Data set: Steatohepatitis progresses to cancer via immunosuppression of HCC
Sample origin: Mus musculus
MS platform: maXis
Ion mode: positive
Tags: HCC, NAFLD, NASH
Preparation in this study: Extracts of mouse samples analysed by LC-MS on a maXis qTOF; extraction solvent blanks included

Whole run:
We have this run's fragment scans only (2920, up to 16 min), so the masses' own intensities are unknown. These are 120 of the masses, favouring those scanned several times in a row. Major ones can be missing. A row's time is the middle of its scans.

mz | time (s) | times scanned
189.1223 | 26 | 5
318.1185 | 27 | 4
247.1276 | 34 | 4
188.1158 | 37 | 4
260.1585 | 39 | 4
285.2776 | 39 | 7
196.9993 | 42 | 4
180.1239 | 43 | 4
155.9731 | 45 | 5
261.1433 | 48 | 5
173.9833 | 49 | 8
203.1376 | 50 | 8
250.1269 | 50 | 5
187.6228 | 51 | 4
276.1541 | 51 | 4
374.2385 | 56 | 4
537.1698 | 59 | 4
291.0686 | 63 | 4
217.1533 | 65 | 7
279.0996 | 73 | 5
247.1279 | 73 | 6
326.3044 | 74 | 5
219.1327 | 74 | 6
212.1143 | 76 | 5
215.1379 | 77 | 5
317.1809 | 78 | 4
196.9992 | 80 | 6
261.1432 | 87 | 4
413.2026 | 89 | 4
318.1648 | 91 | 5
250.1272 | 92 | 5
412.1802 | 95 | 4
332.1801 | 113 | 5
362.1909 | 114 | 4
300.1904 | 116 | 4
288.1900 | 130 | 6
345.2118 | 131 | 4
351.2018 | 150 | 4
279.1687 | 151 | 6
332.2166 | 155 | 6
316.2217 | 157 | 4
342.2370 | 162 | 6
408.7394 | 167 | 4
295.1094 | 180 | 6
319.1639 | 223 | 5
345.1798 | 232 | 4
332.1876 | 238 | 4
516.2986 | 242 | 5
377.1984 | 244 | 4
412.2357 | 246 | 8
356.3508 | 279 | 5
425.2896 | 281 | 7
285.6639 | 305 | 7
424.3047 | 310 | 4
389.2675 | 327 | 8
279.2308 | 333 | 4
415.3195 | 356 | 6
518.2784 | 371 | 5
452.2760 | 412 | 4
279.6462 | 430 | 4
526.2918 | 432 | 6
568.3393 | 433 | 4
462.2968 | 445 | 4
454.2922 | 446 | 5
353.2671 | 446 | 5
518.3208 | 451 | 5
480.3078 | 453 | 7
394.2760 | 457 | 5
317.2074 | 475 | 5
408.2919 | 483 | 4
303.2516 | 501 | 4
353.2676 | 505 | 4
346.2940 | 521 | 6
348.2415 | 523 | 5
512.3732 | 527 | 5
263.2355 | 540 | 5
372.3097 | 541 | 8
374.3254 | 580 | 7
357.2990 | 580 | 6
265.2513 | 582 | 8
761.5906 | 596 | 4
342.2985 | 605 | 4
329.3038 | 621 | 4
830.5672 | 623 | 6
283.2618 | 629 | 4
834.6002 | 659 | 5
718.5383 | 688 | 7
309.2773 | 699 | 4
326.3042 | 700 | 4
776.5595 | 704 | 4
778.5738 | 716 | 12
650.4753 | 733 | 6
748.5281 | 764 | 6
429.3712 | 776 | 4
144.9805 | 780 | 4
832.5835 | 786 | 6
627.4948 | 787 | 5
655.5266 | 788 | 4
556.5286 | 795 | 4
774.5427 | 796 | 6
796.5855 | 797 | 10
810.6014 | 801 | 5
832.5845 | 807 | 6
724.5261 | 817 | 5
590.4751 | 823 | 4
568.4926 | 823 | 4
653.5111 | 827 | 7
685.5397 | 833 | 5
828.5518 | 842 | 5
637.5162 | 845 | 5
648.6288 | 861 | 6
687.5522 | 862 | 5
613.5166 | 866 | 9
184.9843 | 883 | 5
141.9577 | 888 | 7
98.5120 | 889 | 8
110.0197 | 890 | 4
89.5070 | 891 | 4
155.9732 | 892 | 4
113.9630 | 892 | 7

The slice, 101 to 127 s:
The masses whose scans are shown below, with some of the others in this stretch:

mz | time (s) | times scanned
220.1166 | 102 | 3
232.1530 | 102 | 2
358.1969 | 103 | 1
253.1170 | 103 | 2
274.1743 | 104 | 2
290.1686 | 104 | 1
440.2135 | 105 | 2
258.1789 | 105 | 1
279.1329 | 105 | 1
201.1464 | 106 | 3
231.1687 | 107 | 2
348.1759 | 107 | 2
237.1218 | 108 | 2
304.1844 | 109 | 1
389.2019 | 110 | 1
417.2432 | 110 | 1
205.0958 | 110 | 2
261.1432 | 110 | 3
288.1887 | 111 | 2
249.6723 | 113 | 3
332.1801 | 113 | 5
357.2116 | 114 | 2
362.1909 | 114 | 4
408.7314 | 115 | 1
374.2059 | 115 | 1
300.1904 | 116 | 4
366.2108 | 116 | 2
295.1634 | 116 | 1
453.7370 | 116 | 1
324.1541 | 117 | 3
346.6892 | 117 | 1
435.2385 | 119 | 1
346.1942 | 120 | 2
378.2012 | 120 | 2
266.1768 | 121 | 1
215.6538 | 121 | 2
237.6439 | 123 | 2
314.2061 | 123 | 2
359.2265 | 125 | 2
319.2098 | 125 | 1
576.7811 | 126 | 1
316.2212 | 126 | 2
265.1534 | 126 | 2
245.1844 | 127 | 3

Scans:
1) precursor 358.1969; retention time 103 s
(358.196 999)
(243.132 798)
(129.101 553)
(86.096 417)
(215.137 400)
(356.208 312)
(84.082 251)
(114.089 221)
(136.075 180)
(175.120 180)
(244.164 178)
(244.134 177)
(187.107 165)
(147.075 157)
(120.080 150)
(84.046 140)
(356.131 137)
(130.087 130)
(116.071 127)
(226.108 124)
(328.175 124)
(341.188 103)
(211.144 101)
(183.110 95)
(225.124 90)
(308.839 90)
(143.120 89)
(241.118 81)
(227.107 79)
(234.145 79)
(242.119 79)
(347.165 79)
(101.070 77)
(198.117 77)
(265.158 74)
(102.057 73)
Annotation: Likely formula C16H27N3O6 ([M+H]+, ion C16H28N3O6+). Estimated probability 0.92. Likely class: Carboxylic acids and derivatives. A better scan would help confirm this.
Peak assignments: 358.196 C16H28N3O6+ precursor; 244.164 C11H22N3O3+ loss of C5H6O3; 243.132 C11H19N2O4+ loss of C5H9NO2; 242.119 C15H16NO2+; 241.118 C11H17N2O4+ loss of C5H11NO2; 227.107 C15H15O2+; 225.124 C11H17N2O3+ loss of C5H11NO3; 215.137 C10H19N2O3+ loss of C6H9NO3; 211.144 C11H19N2O2+ loss of C5H9NO4; 187.107 C8H15N2O3+ loss of C8H13NO3; 183.110 C9H15N2O2+ loss of C7H13NO4; 147.075 C5H11N2O3+; 136.075 C8H10NO+; 130.087 C6H12NO2+; 129.101 C6H13N2O+; 120.080 C8H10N+; 116.071 C5H10NO2+; 114.089 C6H12NO+; 101.070 C4H9N2O+; 86.096 C5H12N+; 84.082 C5H10N+
Ranked candidates for C16H27N3O6 [M+H]+: 0.15 NCCCCCC(=O)NC(CCC(=O)O)C(=O)N1CCCC1C(=O)O (in silico); 0.85 not listed

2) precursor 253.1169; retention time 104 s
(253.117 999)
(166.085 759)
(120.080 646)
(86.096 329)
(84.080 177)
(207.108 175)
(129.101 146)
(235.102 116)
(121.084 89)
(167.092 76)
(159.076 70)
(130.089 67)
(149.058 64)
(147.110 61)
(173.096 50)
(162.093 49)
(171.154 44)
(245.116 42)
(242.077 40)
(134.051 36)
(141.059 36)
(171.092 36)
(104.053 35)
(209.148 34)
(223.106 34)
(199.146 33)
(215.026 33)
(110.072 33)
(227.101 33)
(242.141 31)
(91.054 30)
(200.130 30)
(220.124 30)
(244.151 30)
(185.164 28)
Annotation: [M+H]+ of C12H16N2O4; probably Ser-phe, NC(CO)C(=O)NC(Cc1ccccc1)C(=O)O or a near isomer. Estimated probability 0.72. Likely class: Carboxylic acids and derivatives.
Peak assignments: 253.117 C12H17N2O4+ precursor; 227.101 C10H15N2O4+ loss of C2H2; 223.106 C11H15N2O3+ loss of CH2O; 171.092 C11H11N2+; 166.085 C9H12NO2+ loss of C3H5NO2; 159.076 C6H11N2O3+ loss of C6H6O; 149.058 C9H9O2+ loss of C3H8N2O2; 129.101 C6H13N2O+ loss of C6H4O3; 120.080 C8H10N+ loss of C4H7NO4; 91.054 C7H7+ loss of C5H10N2O4; 86.096 C5H12N+ loss of C7H5NO4; 84.080 C5H10N+ loss of C7H7NO4

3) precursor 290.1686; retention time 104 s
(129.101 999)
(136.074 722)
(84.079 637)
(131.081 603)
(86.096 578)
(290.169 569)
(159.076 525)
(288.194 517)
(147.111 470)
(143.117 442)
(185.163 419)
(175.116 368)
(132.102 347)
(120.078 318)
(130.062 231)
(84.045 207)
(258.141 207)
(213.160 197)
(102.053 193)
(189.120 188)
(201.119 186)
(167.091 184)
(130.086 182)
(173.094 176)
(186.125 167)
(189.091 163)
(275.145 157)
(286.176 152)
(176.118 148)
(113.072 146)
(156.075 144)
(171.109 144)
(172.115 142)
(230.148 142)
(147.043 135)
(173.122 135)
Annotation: Likely formula C12H23N3O5 ([M+H]+, ion C12H24N3O5+). Estimated probability 0.89.
Peak assignments: 290.169 C12H24N3O5+ precursor; 230.148 C10H20N3O3+ loss of C2H4O2; 213.160 C11H21N2O2+ loss of CH3NO3; 185.163 C10H21N2O+ loss of C2H3NO4; 167.091 C6H15O5+ loss of C6H9N3; 159.076 C6H11N2O3+ loss of C6H13NO2; 156.075 C6H10N3O2+ loss of C6H14O3; 147.111 C6H15N2O2+ loss of C6H9NO3; 147.043 C9H7O2+; 143.117 C7H15N2O+ loss of C5H9NO4; 136.074 C8H10NO+; 132.102 C6H14NO2+ loss of C6H10N2O3; 131.081 C5H11N2O2+ loss of C7H13NO3; 130.086 C6H12NO2+ loss of C6H12N2O3; 129.101 C6H13N2O+ loss of C6H11NO4; 113.072 C5H9N2O+ loss of C7H15NO4; 102.053 C4H8NO2+ loss of C8H16N2O3; 86.096 C5H12N+; 84.079 C5H10N+; 84.045 C4H6NO+

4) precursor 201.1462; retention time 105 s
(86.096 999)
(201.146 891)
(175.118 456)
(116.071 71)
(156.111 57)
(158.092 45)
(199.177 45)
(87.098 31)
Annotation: No formula scored well. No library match.

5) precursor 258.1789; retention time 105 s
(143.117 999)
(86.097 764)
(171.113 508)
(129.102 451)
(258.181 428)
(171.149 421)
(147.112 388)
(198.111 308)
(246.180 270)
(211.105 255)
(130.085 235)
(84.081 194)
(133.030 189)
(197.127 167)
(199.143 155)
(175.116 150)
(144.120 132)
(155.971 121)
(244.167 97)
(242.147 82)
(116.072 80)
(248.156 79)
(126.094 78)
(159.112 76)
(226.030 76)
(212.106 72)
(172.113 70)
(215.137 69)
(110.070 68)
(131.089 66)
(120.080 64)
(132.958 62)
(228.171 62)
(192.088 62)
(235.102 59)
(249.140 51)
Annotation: Likely formula C12H23N3O3 ([M+H]+, ion C12H24N3O3+). Estimated probability 0.72.
Peak assignments: 258.181 C12H24N3O3+ precursor; 244.167 C11H22N3O3+ loss of CH2; 242.147 C11H20N3O3+ loss of CH4; 228.171 C11H22N3O2+ loss of CH2O; 215.137 C10H19N2O3+ loss of C2H5N; 199.143 C10H19N2O2+ loss of C2H5NO; 198.111 C10H16NO3+ loss of C2H8N2; 197.127 C10H17N2O2+ loss of C2H7NO; 171.149 C9H19N2O+ loss of C3H5NO2; 171.113 C8H15N2O2+ loss of C4H9NO; 159.112 C7H15N2O2+ loss of C5H9NO; 147.112 C6H15N2O2+ loss of C6H9NO; 143.117 C7H15N2O+ loss of C5H9NO2; 130.085 C6H12NO2+ loss of C6H12N2O; 129.102 C6H13N2O+ loss of C6H11NO2; 120.080 C8H10N+; 116.072 C5H10NO2+ loss of C7H14N2O; 110.070 C5H8N3+ loss of C7H16O3; 86.097 C5H12N+ loss of C7H12N2O3; 84.081 C5H10N+ loss of C7H14N2O3

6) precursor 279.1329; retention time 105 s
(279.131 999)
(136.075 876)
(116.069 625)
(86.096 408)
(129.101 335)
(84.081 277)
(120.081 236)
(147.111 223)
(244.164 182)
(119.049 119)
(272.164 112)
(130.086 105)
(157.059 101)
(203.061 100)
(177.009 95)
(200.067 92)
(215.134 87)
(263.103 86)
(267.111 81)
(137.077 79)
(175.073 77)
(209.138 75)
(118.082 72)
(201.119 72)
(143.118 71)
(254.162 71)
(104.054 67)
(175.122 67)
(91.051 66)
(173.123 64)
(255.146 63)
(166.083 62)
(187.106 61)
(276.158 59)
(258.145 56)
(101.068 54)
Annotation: [M+H]+ of C14H18N2O4; a weak lead is tyrosyl-proline, NC(Cc1ccc(O)cc1)C(=O)N1CCCC1C(=O)O or something close to it. Estimated probability 0.64. Likely class: Carboxylic acids and derivatives.
Peak assignments: 279.131 C14H19N2O4+ precursor; 263.103 C13H15N2O4+ loss of CH4; 187.106 C8H15N2O3+ loss of C6H4O; 175.122 C11H15N2+ loss of C3H4O4; 175.073 C11H11O2+ loss of C3H8N2O2; 157.059 C6H9N2O3+ loss of C8H10O; 147.111 C6H15N2O2+ loss of C8H4O2; 143.118 C7H15N2O+ loss of C7H4O3; 136.075 C8H10NO+ loss of C6H9NO3; 130.086 C6H12NO2+ loss of C8H7NO2; 129.101 C6H13N2O+ loss of C8H6O3; 120.081 C8H10N+ loss of C6H9NO4; 119.049 C8H7O+ loss of C6H12N2O3; 116.069 C5H10NO2+ loss of C9H9NO2; 91.051 C2H7N2O2+ loss of C12H12O2; 86.096 C5H12N+ loss of C9H7NO4; 84.081 C5H10N+ loss of C9H9NO4

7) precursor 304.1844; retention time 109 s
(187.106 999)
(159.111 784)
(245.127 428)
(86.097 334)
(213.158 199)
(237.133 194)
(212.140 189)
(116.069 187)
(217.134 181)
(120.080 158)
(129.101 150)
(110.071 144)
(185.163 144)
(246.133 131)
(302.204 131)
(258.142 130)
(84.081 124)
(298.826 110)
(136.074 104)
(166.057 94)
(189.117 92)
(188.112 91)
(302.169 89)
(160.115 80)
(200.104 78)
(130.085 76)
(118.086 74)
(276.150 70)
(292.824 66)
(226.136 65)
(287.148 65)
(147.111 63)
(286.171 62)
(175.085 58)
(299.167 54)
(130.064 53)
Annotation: Losses from the precursor: C2H6O to 258.142. Small ions: 147.111 C6H15N2O2+, 118.086 C5H12NO2+, 116.069 C5H10NO2+, 86.097 C5H12N+, 84.081 C5H10N+. No formula scored well. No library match.

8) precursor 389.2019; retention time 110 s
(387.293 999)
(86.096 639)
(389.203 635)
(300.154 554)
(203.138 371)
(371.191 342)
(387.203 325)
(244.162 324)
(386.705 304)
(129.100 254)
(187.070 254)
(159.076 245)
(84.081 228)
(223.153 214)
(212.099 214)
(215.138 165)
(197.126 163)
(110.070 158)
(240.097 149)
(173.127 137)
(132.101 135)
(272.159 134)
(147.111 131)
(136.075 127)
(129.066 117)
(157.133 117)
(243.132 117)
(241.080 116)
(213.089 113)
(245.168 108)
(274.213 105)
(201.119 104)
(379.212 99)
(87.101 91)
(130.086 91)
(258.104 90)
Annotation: Likely formula C16H28N4O7 ([M+H]+, ion C16H29N4O7+). Estimated probability 0.71.
Peak assignments: 389.203 C16H29N4O7+ precursor; 371.191 C16H27N4O6+ loss of H2O; 300.154 C13H22N3O5+ loss of C3H7NO2; 274.213 C13H28N3O3+ loss of C3HNO4; 272.159 C12H22N3O4+ loss of C4H7NO3; 243.132 C11H19N2O4+ loss of C5H10N2O3; 241.080 C10H13N2O5+ loss of C6H16N2O2; 240.097 C10H14N3O4+ loss of C6H15NO3; 215.138 C10H19N2O3+ loss of C6H10N2O4; 213.089 C14H13O2+; 203.138 C9H19N2O3+ loss of C7H10N2O4; 197.126 C10H17N2O2+ loss of C6H12N2O5; 187.070 C7H11N2O4+; 173.127 C8H17N2O2+; 159.076 C6H11N2O3+; 157.133 C8H17N2O+; 147.111 C6H15N2O2+; 136.075 C8H10NO+; 132.101 C6H14NO2+; 130.086 C6H12NO2+; 129.100 C6H13N2O+; 129.066 C5H9N2O2+; 110.070 C5H8N3+; 86.096 C5H12N+; 84.081 C5H10N+

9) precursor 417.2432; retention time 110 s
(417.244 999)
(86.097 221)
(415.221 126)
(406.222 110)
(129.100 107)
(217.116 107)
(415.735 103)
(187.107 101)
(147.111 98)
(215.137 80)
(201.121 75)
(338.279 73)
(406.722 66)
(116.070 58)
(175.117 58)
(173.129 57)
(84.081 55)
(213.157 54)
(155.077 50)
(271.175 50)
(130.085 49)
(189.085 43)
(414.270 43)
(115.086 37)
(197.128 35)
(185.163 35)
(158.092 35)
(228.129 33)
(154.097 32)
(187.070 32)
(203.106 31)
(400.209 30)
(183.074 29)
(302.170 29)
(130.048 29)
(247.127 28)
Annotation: Likely formula C17H32N6O6 ([M+H]+, ion C17H33N6O6+). Estimated probability 0.85. Likely class: Polypeptides. A better scan would help confirm this.
Peak assignments: 417.244 C17H33N6O6+ precursor; 302.170 C13H24N3O5+ loss of C4H9N3O; 271.175 C12H23N4O3+ loss of C5H10N2O3; 247.127 C10H19N2O5+ loss of C7H14N4O; 228.129 C5H18N5O5+ loss of C12H15NO; 203.106 C13H15O2+; 197.128 C10H17N2O2+; 189.085 C7H13N2O4+; 187.107 C8H15N2O3+; 187.070 C7H11N2O4+; 185.163 C10H21N2O+; 175.117 C6H15N4O2+; 173.129 C8H17N2O2+; 158.092 C6H12N3O2+; 154.097 C7H12N3O+; 130.085 C6H12NO2+; 116.070 C5H10NO2+; 115.086 C5H11N2O+; 86.097 C5H12N+; 84.081 C5H10N+

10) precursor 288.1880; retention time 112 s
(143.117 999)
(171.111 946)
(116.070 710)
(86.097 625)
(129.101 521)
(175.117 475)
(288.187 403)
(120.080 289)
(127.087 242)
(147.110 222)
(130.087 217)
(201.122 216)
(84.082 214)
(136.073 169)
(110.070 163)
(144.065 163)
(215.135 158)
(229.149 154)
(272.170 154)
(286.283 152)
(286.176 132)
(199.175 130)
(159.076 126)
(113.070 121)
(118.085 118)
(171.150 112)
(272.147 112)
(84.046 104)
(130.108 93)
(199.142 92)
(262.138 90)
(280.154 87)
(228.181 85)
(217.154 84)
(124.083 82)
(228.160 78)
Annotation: Tentative composition C13H26N3O4+. A better scan would help confirm this. Estimated probability 0.70.
Peak assignments: 228.160 C12H22NO3+ loss of CH4N2O; 217.154 C10H21N2O3+ loss of C3H5NO; 201.122 C9H17N2O3+ loss of C4H9NO; 199.142 C10H19N2O2+ loss of C3H7NO2; 171.150 C9H19N2O+ loss of C4H7NO3; 171.111 C8H15N2O2+ loss of C5H11NO2; 159.076 C6H11N2O3+ loss of C7H15NO; 144.065 C6H10NO3+ loss of C7H16N2O; 143.117 C7H15N2O+ loss of C6H11NO3; 130.087 C6H12NO2+ loss of C7H14N2O2; 129.101 C6H13N2O+ loss of C7H13NO3; 127.087 C6H11N2O+ loss of C7H15NO3; 120.080 C8H10N+; 118.085 C5H12NO2+ loss of C8H14N2O2; 116.070 C5H10NO2+ loss of C8H16N2O2; 113.070 C5H9N2O+ loss of C8H17NO3; 110.070 C5H8N3+ loss of C8H18O4; 86.097 C5H12N+; 84.082 C5H10N+
Ranked candidates for C13H25N3O4 [M+H]+: 0.13 Gly-Ile-Val, CCC(C)C(NC(=O)CN)C(=O)NC(C(=O)O)C(C)C; 0.05 Gly-Leu-Val, CC(C)CC(NC(=O)CN)C(=O)NC(C(=O)O)C(C)C; 0.03 Leu-Gly-Val, CC(C)CC(N)C(=O)NCC(=O)NC(C(=O)O)C(C)C; 0.79 not listed

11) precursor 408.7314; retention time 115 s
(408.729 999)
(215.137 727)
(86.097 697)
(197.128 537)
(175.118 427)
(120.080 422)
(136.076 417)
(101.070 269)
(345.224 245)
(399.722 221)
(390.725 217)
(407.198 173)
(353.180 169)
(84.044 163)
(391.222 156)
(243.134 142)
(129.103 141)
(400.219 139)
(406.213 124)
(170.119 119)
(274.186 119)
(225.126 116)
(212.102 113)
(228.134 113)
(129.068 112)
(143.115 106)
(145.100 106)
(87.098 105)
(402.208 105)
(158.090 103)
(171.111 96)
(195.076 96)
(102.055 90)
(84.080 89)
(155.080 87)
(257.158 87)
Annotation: Small ions: 129.103 C6H13N2O+, 102.055 C4H8NO2+, 101.070 C4H9N2O+, 86.097 C5H12N+, 84.080 C5H10N+, 84.044 C4H6NO+. No formula scored well. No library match.

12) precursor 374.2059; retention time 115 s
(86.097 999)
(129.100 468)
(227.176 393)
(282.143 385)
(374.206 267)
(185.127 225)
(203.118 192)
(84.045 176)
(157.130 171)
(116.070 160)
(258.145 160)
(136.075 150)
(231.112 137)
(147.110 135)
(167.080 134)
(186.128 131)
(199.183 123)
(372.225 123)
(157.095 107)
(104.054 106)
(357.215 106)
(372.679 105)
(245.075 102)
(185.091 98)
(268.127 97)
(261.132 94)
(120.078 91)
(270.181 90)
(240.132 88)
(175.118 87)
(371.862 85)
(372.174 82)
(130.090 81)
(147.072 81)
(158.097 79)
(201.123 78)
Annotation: Small ions: 116.070 C5H10NO2+, 86.097 C5H12N+, 84.045 C4H6NO+. Formula candidates: C20H28N3O4+ 0.20. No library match.

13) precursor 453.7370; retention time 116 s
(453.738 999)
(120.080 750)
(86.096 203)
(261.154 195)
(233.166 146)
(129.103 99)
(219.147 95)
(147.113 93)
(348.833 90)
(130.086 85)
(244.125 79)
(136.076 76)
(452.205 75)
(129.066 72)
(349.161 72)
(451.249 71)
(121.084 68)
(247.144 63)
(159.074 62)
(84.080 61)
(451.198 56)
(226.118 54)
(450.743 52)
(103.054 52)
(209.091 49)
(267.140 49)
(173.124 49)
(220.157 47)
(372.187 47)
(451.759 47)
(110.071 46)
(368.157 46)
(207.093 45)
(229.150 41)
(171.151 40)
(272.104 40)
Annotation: Small ions: 103.054 C8H7+, 86.096 C5H12N+, 84.080 C5H10N+. No formula scored well. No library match.

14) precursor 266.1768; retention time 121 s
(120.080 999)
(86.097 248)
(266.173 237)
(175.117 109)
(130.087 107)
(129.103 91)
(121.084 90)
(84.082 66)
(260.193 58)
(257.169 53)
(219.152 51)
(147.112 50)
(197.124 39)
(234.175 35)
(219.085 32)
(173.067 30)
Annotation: Small ions: 130.087 C6H12NO2+, 129.103 C6H13N2O+, 86.097 C5H12N+, 84.082 C5H10N+. Formula candidates: C15H24NO3+ 0.42. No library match.

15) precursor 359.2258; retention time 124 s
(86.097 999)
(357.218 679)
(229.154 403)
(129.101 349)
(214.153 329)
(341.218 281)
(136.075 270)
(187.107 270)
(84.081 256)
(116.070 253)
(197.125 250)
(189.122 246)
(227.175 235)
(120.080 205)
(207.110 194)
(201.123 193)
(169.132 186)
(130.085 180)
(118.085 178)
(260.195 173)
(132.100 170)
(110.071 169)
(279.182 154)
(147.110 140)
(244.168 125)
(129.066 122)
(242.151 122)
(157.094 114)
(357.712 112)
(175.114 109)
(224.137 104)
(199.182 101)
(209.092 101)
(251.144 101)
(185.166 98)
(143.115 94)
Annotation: Likely formula C16H30N4O5 ([M+H]+, ion C16H31N4O5+). A better scan would help confirm this. Estimated probability 0.86.
Peak assignments: 341.218 C16H29N4O4+ loss of H2O; 279.182 C14H23N4O2+; 260.195 C12H26N3O3+ loss of C4H5NO2; 229.154 C11H21N2O3+ loss of C5H10N2O2; 227.175 C12H23N2O2+ loss of C4H8N2O3; 224.137 C11H18N3O2+ loss of C5H13NO3; 214.153 C10H20N3O2+ loss of C6H11NO3; 201.123 C9H17N2O3+ loss of C7H14N2O2; 197.125 C5H17N4O4+ loss of C11H14O; 189.122 C8H17N2O3+ loss of C8H14N2O2; 187.107 C8H15N2O3+ loss of C8H16N2O2; 185.166 C10H21N2O+ loss of C6H10N2O4; 169.132 C9H17N2O+ loss of C7H14N2O4; 136.075 C8H10NO+; 129.101 C6H13N2O+; 129.066 C5H9N2O2+; 120.080 C8H10N+; 118.085 C5H12NO2+; 116.070 C5H10NO2+; 110.071 C5H8N3+; 86.097 C5H12N+; 84.081 C5H10N+

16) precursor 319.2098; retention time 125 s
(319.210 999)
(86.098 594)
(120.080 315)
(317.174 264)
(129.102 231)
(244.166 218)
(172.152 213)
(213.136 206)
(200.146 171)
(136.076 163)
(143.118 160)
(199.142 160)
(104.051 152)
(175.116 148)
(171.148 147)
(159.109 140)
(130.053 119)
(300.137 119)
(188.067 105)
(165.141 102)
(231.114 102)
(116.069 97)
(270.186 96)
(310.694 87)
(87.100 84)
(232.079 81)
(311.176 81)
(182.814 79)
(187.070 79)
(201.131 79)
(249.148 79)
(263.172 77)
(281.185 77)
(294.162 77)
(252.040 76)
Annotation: Small ions: 143.118 C7H15N2O+, 116.069 C5H10NO2+, 86.098 C5H12N+. No formula scored well. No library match.

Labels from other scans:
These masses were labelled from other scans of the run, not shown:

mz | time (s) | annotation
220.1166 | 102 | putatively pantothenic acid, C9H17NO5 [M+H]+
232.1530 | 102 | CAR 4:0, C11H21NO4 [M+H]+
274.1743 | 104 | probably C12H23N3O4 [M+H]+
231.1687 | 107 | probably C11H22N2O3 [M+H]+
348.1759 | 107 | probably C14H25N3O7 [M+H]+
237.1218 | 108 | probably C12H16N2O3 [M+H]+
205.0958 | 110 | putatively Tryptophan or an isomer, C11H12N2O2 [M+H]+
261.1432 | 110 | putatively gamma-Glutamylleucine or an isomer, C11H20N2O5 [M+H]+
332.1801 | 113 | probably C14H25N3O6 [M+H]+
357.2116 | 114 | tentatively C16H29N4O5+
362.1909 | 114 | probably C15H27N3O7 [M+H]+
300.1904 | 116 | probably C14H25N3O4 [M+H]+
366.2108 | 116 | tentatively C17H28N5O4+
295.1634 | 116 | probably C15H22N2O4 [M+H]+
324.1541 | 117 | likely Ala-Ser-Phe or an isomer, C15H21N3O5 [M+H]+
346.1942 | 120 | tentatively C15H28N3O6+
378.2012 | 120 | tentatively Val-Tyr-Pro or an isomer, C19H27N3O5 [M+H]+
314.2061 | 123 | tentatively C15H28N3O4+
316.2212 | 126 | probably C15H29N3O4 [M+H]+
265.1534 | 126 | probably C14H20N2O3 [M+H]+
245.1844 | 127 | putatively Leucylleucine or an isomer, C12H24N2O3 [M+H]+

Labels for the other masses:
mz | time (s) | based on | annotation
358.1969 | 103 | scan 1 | probably C16H27N3O6 [M+H]+
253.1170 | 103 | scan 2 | likely Ser-phe or an isomer, C12H16N2O4 [M+H]+
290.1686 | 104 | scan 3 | probably C12H23N3O5 [M+H]+
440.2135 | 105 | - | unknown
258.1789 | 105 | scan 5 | probably C12H23N3O3 [M+H]+
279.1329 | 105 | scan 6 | tentatively tyrosyl-proline or an isomer, C14H18N2O4 [M+H]+
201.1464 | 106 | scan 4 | unknown
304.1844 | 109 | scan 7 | unknown
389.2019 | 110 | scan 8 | probably C16H28N4O7 [M+H]+
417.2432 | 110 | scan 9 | probably C17H32N6O6 [M+H]+
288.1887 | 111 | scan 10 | tentatively C13H26N3O4+
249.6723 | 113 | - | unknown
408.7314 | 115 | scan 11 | unknown
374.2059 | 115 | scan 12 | unknown
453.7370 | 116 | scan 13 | unknown
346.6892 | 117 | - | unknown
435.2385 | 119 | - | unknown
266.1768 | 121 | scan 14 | unknown
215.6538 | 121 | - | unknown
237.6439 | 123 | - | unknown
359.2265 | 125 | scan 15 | probably C16H30N4O5 [M+H]+
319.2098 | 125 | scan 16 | unknown
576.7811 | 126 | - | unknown